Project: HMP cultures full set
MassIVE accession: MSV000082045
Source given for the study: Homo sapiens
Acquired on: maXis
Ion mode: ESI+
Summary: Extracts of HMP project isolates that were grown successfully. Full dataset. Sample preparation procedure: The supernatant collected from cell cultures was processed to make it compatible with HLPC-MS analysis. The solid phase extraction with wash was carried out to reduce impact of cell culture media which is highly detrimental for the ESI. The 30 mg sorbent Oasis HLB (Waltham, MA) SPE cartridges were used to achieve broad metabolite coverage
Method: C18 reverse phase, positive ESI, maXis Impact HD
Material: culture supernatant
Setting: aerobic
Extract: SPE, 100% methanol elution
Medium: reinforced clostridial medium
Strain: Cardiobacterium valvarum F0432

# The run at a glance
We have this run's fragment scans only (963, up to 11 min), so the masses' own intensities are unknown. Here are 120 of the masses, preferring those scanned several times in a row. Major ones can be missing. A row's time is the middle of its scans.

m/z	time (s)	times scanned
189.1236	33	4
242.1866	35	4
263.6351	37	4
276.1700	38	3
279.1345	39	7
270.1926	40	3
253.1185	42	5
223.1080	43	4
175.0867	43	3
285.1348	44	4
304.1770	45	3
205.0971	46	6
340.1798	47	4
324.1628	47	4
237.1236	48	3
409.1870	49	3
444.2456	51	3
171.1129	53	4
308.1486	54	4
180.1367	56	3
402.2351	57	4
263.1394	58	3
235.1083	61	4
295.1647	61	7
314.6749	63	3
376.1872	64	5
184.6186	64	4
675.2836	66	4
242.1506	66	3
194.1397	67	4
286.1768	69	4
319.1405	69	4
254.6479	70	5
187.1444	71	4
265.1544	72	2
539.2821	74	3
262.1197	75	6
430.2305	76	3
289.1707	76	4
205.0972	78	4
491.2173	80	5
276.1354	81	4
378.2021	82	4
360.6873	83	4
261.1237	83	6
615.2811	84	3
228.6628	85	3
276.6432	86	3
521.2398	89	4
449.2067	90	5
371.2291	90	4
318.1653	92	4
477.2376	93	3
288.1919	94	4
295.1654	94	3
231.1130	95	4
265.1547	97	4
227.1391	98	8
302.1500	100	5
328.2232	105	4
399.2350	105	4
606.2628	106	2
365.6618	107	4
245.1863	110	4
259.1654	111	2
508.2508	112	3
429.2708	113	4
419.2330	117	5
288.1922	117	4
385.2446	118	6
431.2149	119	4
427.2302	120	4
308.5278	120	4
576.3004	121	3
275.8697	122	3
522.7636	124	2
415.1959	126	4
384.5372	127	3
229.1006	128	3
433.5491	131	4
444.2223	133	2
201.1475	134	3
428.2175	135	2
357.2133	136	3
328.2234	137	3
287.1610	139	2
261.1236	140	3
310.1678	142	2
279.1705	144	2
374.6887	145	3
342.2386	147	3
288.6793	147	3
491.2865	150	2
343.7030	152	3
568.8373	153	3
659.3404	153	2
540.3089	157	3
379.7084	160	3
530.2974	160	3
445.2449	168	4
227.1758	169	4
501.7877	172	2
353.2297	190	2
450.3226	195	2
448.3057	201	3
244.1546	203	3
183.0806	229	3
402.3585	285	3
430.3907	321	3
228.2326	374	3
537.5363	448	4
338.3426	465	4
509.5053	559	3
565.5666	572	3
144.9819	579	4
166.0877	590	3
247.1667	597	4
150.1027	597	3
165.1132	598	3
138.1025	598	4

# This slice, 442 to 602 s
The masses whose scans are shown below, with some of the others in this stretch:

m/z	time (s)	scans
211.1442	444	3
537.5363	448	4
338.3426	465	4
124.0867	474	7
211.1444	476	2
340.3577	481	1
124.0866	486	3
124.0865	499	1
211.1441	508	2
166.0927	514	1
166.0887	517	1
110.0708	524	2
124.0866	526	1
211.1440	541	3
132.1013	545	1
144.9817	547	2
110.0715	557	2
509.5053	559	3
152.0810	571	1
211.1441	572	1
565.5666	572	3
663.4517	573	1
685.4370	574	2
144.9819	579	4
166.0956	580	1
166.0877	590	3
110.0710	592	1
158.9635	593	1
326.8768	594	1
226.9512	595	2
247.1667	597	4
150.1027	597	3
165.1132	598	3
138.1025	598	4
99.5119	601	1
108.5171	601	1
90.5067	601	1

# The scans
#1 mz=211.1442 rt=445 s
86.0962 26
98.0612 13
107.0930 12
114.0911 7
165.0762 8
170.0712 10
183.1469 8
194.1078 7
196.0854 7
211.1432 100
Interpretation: Tentatively Cyclo(proline-leucine), CC(C)CC1NC(=O)C2CCCN2C1=O or a related isomer (C11H18N2O2, [M+H]+).

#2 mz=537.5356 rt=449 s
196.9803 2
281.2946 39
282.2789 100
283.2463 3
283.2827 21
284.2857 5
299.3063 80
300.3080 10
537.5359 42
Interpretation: Tentatively N-[2-(hexadecanoylamino)ethyl]hexadecanamide, CCCCCCCCCCCCCCCC(=O)NCCNC(=O)CCCCCCCCCCCCCCC or a related isomer (C34H68N2O2, [M+H]+). Estimated probability 0.67. Likely class: Fatty Acyls.
Fragment ions: 281.2946 C18H37N2+; 282.2789 C18H36NO+; 299.3063 C18H39N2O+; 537.5359 C34H69N2O2+ (precursor)

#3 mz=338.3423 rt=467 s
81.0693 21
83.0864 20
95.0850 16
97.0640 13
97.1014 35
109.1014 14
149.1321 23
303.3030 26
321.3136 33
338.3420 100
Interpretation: Tentatively the lipid FA 22:1 amide (C22H43NO, [M+H]+). Estimated probability 0.56.
Fragment ions: 81.0693 C6H9+; 83.0864 C6H11+; 95.0850 C7H11+; 97.0640 C6H9O+; 97.1014 C7H13+; 109.1014 C8H13+; 149.1321 C11H17+; 303.3030 C22H39+ (H2O + NH3 lost); 321.3136 C22H41O+ (NH3 lost)

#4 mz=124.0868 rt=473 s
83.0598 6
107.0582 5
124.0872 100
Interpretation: The ion is C6H10N3+. Estimated probability 1.00.
Fragment ions: 83.0598 C4H7N2+ (C2H3N lost); 124.0872 C6H10N3+ (precursor)

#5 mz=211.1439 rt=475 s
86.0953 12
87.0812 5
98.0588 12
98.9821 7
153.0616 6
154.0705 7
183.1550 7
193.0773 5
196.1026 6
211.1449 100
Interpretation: Likely formula C11H18N2O2 ([M+H]+, ion C11H19N2O2+).

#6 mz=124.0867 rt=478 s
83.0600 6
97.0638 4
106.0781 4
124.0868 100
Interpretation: The ion is C6H10N3+. Estimated probability 1.00.
Fragment ions: 83.0600 C4H7N2+ (C2H3N lost); 124.0868 C6H10N3+ (precursor)

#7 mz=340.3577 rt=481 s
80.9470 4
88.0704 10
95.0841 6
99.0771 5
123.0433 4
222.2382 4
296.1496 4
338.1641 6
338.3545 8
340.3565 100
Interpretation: Best ion formula, uncertain: C22H46NO+. This scan alone may not settle the call.

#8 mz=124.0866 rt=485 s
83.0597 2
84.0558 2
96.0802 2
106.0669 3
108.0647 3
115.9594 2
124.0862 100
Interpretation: The ion is C6H10N3+.

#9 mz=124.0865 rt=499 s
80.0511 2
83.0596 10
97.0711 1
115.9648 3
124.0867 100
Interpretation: The ion is C6H10N3+. Estimated probability 1.00.
Fragment ions: 83.0596 C4H7N2+ (C2H3N lost); 124.0867 C6H10N3+ (precursor)

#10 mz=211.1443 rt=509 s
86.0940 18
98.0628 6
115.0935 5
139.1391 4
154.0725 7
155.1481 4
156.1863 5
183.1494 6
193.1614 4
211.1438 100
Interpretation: The ion is C11H19N2O2+.

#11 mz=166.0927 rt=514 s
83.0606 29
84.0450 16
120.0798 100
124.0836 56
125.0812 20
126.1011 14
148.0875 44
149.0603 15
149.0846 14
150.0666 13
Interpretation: Unknown.

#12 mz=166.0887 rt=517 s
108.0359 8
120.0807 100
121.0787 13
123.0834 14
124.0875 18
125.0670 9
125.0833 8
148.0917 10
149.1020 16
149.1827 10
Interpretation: Mass differences fit HNCO to 123.0834.

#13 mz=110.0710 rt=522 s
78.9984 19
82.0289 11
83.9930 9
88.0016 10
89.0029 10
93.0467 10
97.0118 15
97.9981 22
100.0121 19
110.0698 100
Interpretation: The ion is C5H8N3+. This scan alone may not settle the call.

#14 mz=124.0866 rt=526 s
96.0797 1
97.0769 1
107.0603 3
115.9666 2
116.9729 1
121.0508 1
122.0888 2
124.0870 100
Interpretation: Likely formula C6H9N3 ([M+H]+, ion C6H10N3+).

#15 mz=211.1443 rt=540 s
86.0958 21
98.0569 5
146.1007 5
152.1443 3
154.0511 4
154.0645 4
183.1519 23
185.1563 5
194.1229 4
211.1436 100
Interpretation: Likely formula C11H18N2O2 ([M+H]+, ion C11H19N2O2+).

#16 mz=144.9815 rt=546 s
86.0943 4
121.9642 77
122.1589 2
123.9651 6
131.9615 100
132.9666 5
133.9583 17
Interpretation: Reads as inorganic or metal-containing ion. Estimated probability 0.80.

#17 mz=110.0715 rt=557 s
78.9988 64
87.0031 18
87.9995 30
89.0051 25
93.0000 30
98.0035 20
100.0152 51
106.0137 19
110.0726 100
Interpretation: The ion is C5H8N3+. This scan alone may not settle the call.

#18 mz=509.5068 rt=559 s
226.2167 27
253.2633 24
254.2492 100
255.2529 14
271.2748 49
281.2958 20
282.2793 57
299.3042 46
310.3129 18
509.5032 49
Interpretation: Likely formula C32H64N2O2 ([M+H]+, ion C32H65N2O2+). Estimated probability 0.91. Likely class: Fatty Acyls.
Fragment ions: 226.2167 C14H28NO+; 253.2633 C16H33N2+; 254.2492 C16H32NO+; 271.2748 C16H35N2O+; 281.2958 C18H37N2+; 282.2793 C18H36NO+; 299.3042 C18H39N2O+; 509.5032 C32H65N2O2+ (precursor)
Structure candidates for C32H64N2O2 [M+H]+, most likely first: N-[2-(tetradecanoylamino)ethyl]hexadecanamide, CCCCCCCCCCCCCCCC(=O)NCCNC(=O)CCCCCCCCCCCCC: 0.50; something else: 0.50

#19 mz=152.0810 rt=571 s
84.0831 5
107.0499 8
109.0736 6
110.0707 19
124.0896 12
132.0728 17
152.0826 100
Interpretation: Best ion formula, uncertain: C7H10N3O+.

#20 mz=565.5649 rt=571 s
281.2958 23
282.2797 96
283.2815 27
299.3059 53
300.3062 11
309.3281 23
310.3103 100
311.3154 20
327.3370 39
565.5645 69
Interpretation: [M+H]+ of C36H72N2O2; probably N-[2-(hexadecanoylamino)ethyl]octadecanamide, CCCCCCCCCCCCCCCCCC(=O)NCCNC(=O)CCCCCCCCCCCCCCC or a near isomer. Estimated probability 0.72.
Fragment ions: 281.2958 C18H37N2+; 282.2797 C18H36NO+; 299.3059 C18H39N2O+; 309.3281 C20H41N2+; 310.3103 C20H40NO+; 327.3370 C20H43N2O+; 565.5645 C36H73N2O2+ (precursor)

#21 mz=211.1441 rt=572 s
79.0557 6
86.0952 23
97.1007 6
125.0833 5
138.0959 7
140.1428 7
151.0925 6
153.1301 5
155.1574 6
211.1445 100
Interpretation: Likely formula C11H18N2O2 ([M+H]+, ion C11H19N2O2+). Estimated probability 0.85.
Fragment ions: 86.0952 C5H12N+; 97.1007 C7H13+; 140.1428 C9H18N+ (C2HNO2 lost); 211.1445 C11H19N2O2+ (precursor)

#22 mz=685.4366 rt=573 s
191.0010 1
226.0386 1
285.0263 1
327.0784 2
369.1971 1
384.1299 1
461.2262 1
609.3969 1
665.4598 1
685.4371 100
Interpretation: Best ion formula, uncertain: C42H63NaO4P+. This scan alone may not settle the call.

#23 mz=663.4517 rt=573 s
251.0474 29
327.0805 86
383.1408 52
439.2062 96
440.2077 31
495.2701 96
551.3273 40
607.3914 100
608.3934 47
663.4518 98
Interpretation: Likely Tris(2,4-di-tert-butylphenyl)phosphate, CC(C)(C)c1ccc(OP(=O)(Oc2ccc(C(C)(C)C)cc2C(C)(C)C)Oc2ccc(C(C)(C)C)cc2C(C)(C)C)c(C(C)(C)C)c1 (C42H63O4P, [M+H]+).

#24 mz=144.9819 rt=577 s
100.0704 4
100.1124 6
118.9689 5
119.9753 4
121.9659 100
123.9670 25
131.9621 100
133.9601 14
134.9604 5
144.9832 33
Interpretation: Reads as inorganic or metal-containing ion. Estimated probability 0.80.

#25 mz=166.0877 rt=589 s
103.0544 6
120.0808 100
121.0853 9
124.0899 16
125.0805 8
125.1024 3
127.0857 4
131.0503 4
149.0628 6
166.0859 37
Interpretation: Likely Phenylalanine, NC(Cc1ccccc1)C(=O)O (C9H11NO2, [M+H]+). Estimated probability 0.87. Likely class: Carboxylic acids and derivatives.
Fragment ions: 103.0544 C8H7+ (CH5NO2 lost); 166.0859 C9H12NO2+ (precursor)
Structure candidates for C9H11NO2 [M+H]+, most likely first: Phenylalanine, NC(Cc1ccccc1)C(=O)O: 0.87; something else: 0.13

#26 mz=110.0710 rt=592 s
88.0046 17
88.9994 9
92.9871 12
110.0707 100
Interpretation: Likely formula C5H7N3 ([M+H]+, ion C5H8N3+).

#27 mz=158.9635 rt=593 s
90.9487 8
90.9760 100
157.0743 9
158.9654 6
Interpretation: Reads as salt cluster ion. This scan alone may not settle the call. Estimated probability 0.93.

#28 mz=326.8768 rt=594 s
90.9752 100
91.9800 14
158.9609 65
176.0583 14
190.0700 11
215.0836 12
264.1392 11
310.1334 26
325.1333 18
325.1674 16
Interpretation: Probably not a sample metabolite as such: salt cluster ion, C2H4O4Cl2F3Na3K+. This scan alone may not settle the call. Estimated probability 0.95.

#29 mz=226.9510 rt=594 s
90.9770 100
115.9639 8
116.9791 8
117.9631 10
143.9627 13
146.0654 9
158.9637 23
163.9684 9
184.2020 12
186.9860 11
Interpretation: Reads as salt cluster ion. This scan alone may not settle the call. Estimated probability 0.95.

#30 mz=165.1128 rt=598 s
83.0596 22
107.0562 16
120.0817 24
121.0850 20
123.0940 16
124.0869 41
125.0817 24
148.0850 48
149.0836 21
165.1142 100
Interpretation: The ion is C8H13N4+. This scan alone may not settle the call.

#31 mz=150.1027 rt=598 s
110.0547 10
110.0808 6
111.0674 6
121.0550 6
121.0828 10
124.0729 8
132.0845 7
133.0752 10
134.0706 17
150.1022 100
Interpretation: Best ion formula, uncertain: C8H12N3+.

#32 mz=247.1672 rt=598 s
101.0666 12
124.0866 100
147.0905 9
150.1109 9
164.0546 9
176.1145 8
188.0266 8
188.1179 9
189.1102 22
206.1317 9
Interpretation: Best ion formula, uncertain: C16H23O2+. This scan alone may not settle the call. Much of the strong signal is not assigned to this ion.

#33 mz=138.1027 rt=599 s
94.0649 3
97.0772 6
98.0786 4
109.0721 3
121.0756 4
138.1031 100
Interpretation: The ion is C7H12N3+. Estimated probability 1.00.
Fragment ions: 94.0649 C6H8N+ (CH4N2 lost); 97.0772 C5H9N2+ (C2H3N lost); 121.0756 C7H9N2+ (NH3 lost); 138.1031 C7H12N3+ (precursor)

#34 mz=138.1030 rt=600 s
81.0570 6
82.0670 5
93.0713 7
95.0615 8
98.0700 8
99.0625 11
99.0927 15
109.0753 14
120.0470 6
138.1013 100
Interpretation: Likely formula C7H11N3 ([M+H]+, ion C7H12N3+). Estimated probability 0.81.
Fragment ions: 95.0615 C5H7N2+ (C2H5N lost); 98.0700 C4H8N3+ (C3H4 lost); 99.0927 C5H11N2+ (C2HN lost); 109.0753 C6H9N2+ (CH3N lost); 138.1013 C7H12N3+ (precursor)
Structure candidates for C7H11N3 [M+H]+, most likely first: N-methyl-4-(methylideneamino)-3,4-dihydropyridin-6-amine, C=NC1C=C(NC)N=CC1: 0.05; 2-methyl-4,5,6,7-tetrahydropyrazolo[4,3-c]pyridine, Cn1cc2c(n1)CCNC2: 0.04; 3-methyl-4,5,6,7-tetrahydro-3aH-pyrazolo[4,3-c]pyridine, CC1=NN=C2CCNCC12: 0.04; something else: 0.87

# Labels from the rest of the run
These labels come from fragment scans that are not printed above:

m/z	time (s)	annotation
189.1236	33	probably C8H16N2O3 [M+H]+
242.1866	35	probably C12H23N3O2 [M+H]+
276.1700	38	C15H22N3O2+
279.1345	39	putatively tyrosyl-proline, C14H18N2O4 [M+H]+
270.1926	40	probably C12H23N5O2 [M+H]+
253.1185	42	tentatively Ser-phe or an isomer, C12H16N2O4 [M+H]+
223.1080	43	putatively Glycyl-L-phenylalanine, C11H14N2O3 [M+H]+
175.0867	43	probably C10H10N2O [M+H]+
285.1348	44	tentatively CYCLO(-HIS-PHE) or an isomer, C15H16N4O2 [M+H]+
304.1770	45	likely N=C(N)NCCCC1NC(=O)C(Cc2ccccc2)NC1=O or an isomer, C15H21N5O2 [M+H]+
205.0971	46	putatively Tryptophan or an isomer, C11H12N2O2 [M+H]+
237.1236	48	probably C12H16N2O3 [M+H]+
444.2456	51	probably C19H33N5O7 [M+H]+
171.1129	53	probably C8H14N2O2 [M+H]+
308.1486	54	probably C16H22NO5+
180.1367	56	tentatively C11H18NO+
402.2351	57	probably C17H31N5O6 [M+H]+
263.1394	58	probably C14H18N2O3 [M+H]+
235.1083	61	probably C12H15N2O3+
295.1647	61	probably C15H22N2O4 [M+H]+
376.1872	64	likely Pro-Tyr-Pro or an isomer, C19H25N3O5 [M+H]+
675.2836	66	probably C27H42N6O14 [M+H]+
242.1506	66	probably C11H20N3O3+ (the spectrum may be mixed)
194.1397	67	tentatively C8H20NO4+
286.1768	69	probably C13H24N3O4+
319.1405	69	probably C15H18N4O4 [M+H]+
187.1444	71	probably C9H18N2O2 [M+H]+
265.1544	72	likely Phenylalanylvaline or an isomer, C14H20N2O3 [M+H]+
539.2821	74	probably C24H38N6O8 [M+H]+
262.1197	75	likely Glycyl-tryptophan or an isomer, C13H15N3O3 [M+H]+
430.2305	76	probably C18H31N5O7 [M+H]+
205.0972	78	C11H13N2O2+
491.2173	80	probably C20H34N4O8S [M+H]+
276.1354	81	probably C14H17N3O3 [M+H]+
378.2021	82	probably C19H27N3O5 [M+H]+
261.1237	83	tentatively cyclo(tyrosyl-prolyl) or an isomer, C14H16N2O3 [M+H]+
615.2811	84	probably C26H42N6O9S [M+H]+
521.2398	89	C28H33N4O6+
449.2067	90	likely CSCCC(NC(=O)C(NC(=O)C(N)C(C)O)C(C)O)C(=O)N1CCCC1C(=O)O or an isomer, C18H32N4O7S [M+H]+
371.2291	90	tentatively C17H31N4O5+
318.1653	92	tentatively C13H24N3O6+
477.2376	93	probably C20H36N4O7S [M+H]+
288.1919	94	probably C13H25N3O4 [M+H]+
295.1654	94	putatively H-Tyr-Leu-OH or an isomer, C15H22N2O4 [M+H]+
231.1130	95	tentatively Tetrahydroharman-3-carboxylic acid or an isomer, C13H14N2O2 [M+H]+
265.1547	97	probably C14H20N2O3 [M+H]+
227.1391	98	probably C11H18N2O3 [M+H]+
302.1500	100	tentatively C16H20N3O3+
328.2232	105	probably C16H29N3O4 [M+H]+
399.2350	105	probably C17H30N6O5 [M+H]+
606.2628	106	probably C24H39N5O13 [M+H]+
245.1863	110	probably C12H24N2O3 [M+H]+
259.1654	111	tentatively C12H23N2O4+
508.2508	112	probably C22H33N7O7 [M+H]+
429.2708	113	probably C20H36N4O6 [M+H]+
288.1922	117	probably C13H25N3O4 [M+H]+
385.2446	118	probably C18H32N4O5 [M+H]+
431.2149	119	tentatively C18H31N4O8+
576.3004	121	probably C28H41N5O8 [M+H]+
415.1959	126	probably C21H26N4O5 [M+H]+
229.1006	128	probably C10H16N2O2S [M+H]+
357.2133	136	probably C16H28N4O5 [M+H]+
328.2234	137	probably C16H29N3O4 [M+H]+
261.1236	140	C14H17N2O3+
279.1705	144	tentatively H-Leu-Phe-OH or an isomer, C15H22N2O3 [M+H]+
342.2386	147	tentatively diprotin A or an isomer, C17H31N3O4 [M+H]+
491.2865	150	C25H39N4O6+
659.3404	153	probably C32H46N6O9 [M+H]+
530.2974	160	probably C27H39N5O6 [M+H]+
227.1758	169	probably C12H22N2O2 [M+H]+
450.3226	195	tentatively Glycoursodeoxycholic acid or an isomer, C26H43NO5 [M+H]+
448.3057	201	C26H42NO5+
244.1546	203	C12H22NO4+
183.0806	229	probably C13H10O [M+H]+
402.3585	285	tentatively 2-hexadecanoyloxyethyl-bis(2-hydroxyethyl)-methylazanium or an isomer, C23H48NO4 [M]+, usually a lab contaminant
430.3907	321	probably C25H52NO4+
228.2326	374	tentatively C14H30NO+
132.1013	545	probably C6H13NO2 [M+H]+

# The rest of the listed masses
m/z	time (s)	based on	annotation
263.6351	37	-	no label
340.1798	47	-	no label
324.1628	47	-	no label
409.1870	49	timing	probably [2M+H]+ of the molecule that gives 205.0971 (putatively Tryptophan or an isomer)
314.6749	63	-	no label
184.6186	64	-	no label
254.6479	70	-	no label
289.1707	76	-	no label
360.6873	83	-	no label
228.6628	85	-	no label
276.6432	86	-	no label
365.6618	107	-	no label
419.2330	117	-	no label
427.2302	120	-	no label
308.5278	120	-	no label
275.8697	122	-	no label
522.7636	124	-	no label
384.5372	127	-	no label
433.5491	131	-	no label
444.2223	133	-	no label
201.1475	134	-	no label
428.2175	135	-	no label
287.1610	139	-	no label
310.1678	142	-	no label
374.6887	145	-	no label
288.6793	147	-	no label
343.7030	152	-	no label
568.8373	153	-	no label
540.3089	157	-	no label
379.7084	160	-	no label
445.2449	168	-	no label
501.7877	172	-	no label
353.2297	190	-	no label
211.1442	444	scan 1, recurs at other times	tentatively Cyclo(proline-leucine) or an isomer, C11H18N2O2 [M+H]+ (perhaps background, or a peak's tail)
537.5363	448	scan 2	tentatively N-[2-(hexadecanoylamino)ethyl]hexadecanamide or an isomer, C34H68N2O2 [M+H]+, usually a lab contaminant
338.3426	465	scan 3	tentatively FA 22:1 amide, C22H43NO [M+H]+, usually a lab contaminant
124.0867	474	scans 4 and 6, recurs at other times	C6H10N3+ (perhaps background, or a peak's tail)
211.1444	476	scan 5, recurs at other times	probably C11H18N2O2 [M+H]+ (perhaps background, or a peak's tail)
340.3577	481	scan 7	tentatively C22H46NO+
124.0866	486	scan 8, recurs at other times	probably C6H10N3+ (perhaps background, or a peak's tail)
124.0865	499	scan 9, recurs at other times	C6H10N3+ (perhaps background, or a peak's tail)
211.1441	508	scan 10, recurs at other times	probably C11H19N2O2+ (perhaps background, or a peak's tail)
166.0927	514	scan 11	no label
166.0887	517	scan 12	no label
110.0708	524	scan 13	probably C5H8N3+
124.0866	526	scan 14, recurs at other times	probably C6H9N3 [M+H]+ (perhaps background, or a peak's tail)
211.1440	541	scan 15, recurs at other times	probably C11H18N2O2 [M+H]+ (perhaps background, or a peak's tail)
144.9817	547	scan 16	probably an inorganic or metal-containing ion
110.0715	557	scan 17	probably C5H8N3+
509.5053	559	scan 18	probably C32H64N2O2 [M+H]+
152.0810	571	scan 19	tentatively C7H10N3O+
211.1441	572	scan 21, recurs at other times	probably C11H18N2O2 [M+H]+ (perhaps background, or a peak's tail)
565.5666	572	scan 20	likely N-[2-(hexadecanoylamino)ethyl]octadecanamide or an isomer, C36H72N2O2 [M+H]+, usually a lab contaminant
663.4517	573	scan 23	likely Tris(2,4-di-tert-butylphenyl)phosphate, C42H63O4P [M+H]+, usually a lab contaminant
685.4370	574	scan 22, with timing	probably [M+Na]+ of the molecule that gives 663.4517 (likely Tris(2,4-di-tert-butylphenyl)phosphate), usually a lab contaminant
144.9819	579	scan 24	probably an inorganic or metal-containing ion
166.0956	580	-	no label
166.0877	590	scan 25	likely Phenylalanine, C9H11NO2 [M+H]+
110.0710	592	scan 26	probably C5H7N3 [M+H]+
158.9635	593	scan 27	probably a salt cluster ion
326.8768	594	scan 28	probably a salt cluster ion
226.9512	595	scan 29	probably a salt cluster ion
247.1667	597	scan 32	tentatively C16H23O2+ (the spectrum may be mixed)
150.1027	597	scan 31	tentatively C8H12N3+
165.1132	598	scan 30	probably C8H13N4+
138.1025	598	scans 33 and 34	probably C7H11N3 [M+H]+
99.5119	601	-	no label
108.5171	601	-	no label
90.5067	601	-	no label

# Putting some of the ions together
- At 46 s, 2 masses probably come from one molecule, putatively Tryptophan or an isomer (C11H12N2O2): 205.0971 [M+H]+ and 409.1870 [2M+H]+.
- At 573 s, 2 masses probably come from one molecule, likely Tris(2,4-di-tert-butylphenyl)phosphate (C42H63O4P), usually a lab contaminant: 663.4517 [M+H]+ and 685.4370 [M+Na]+.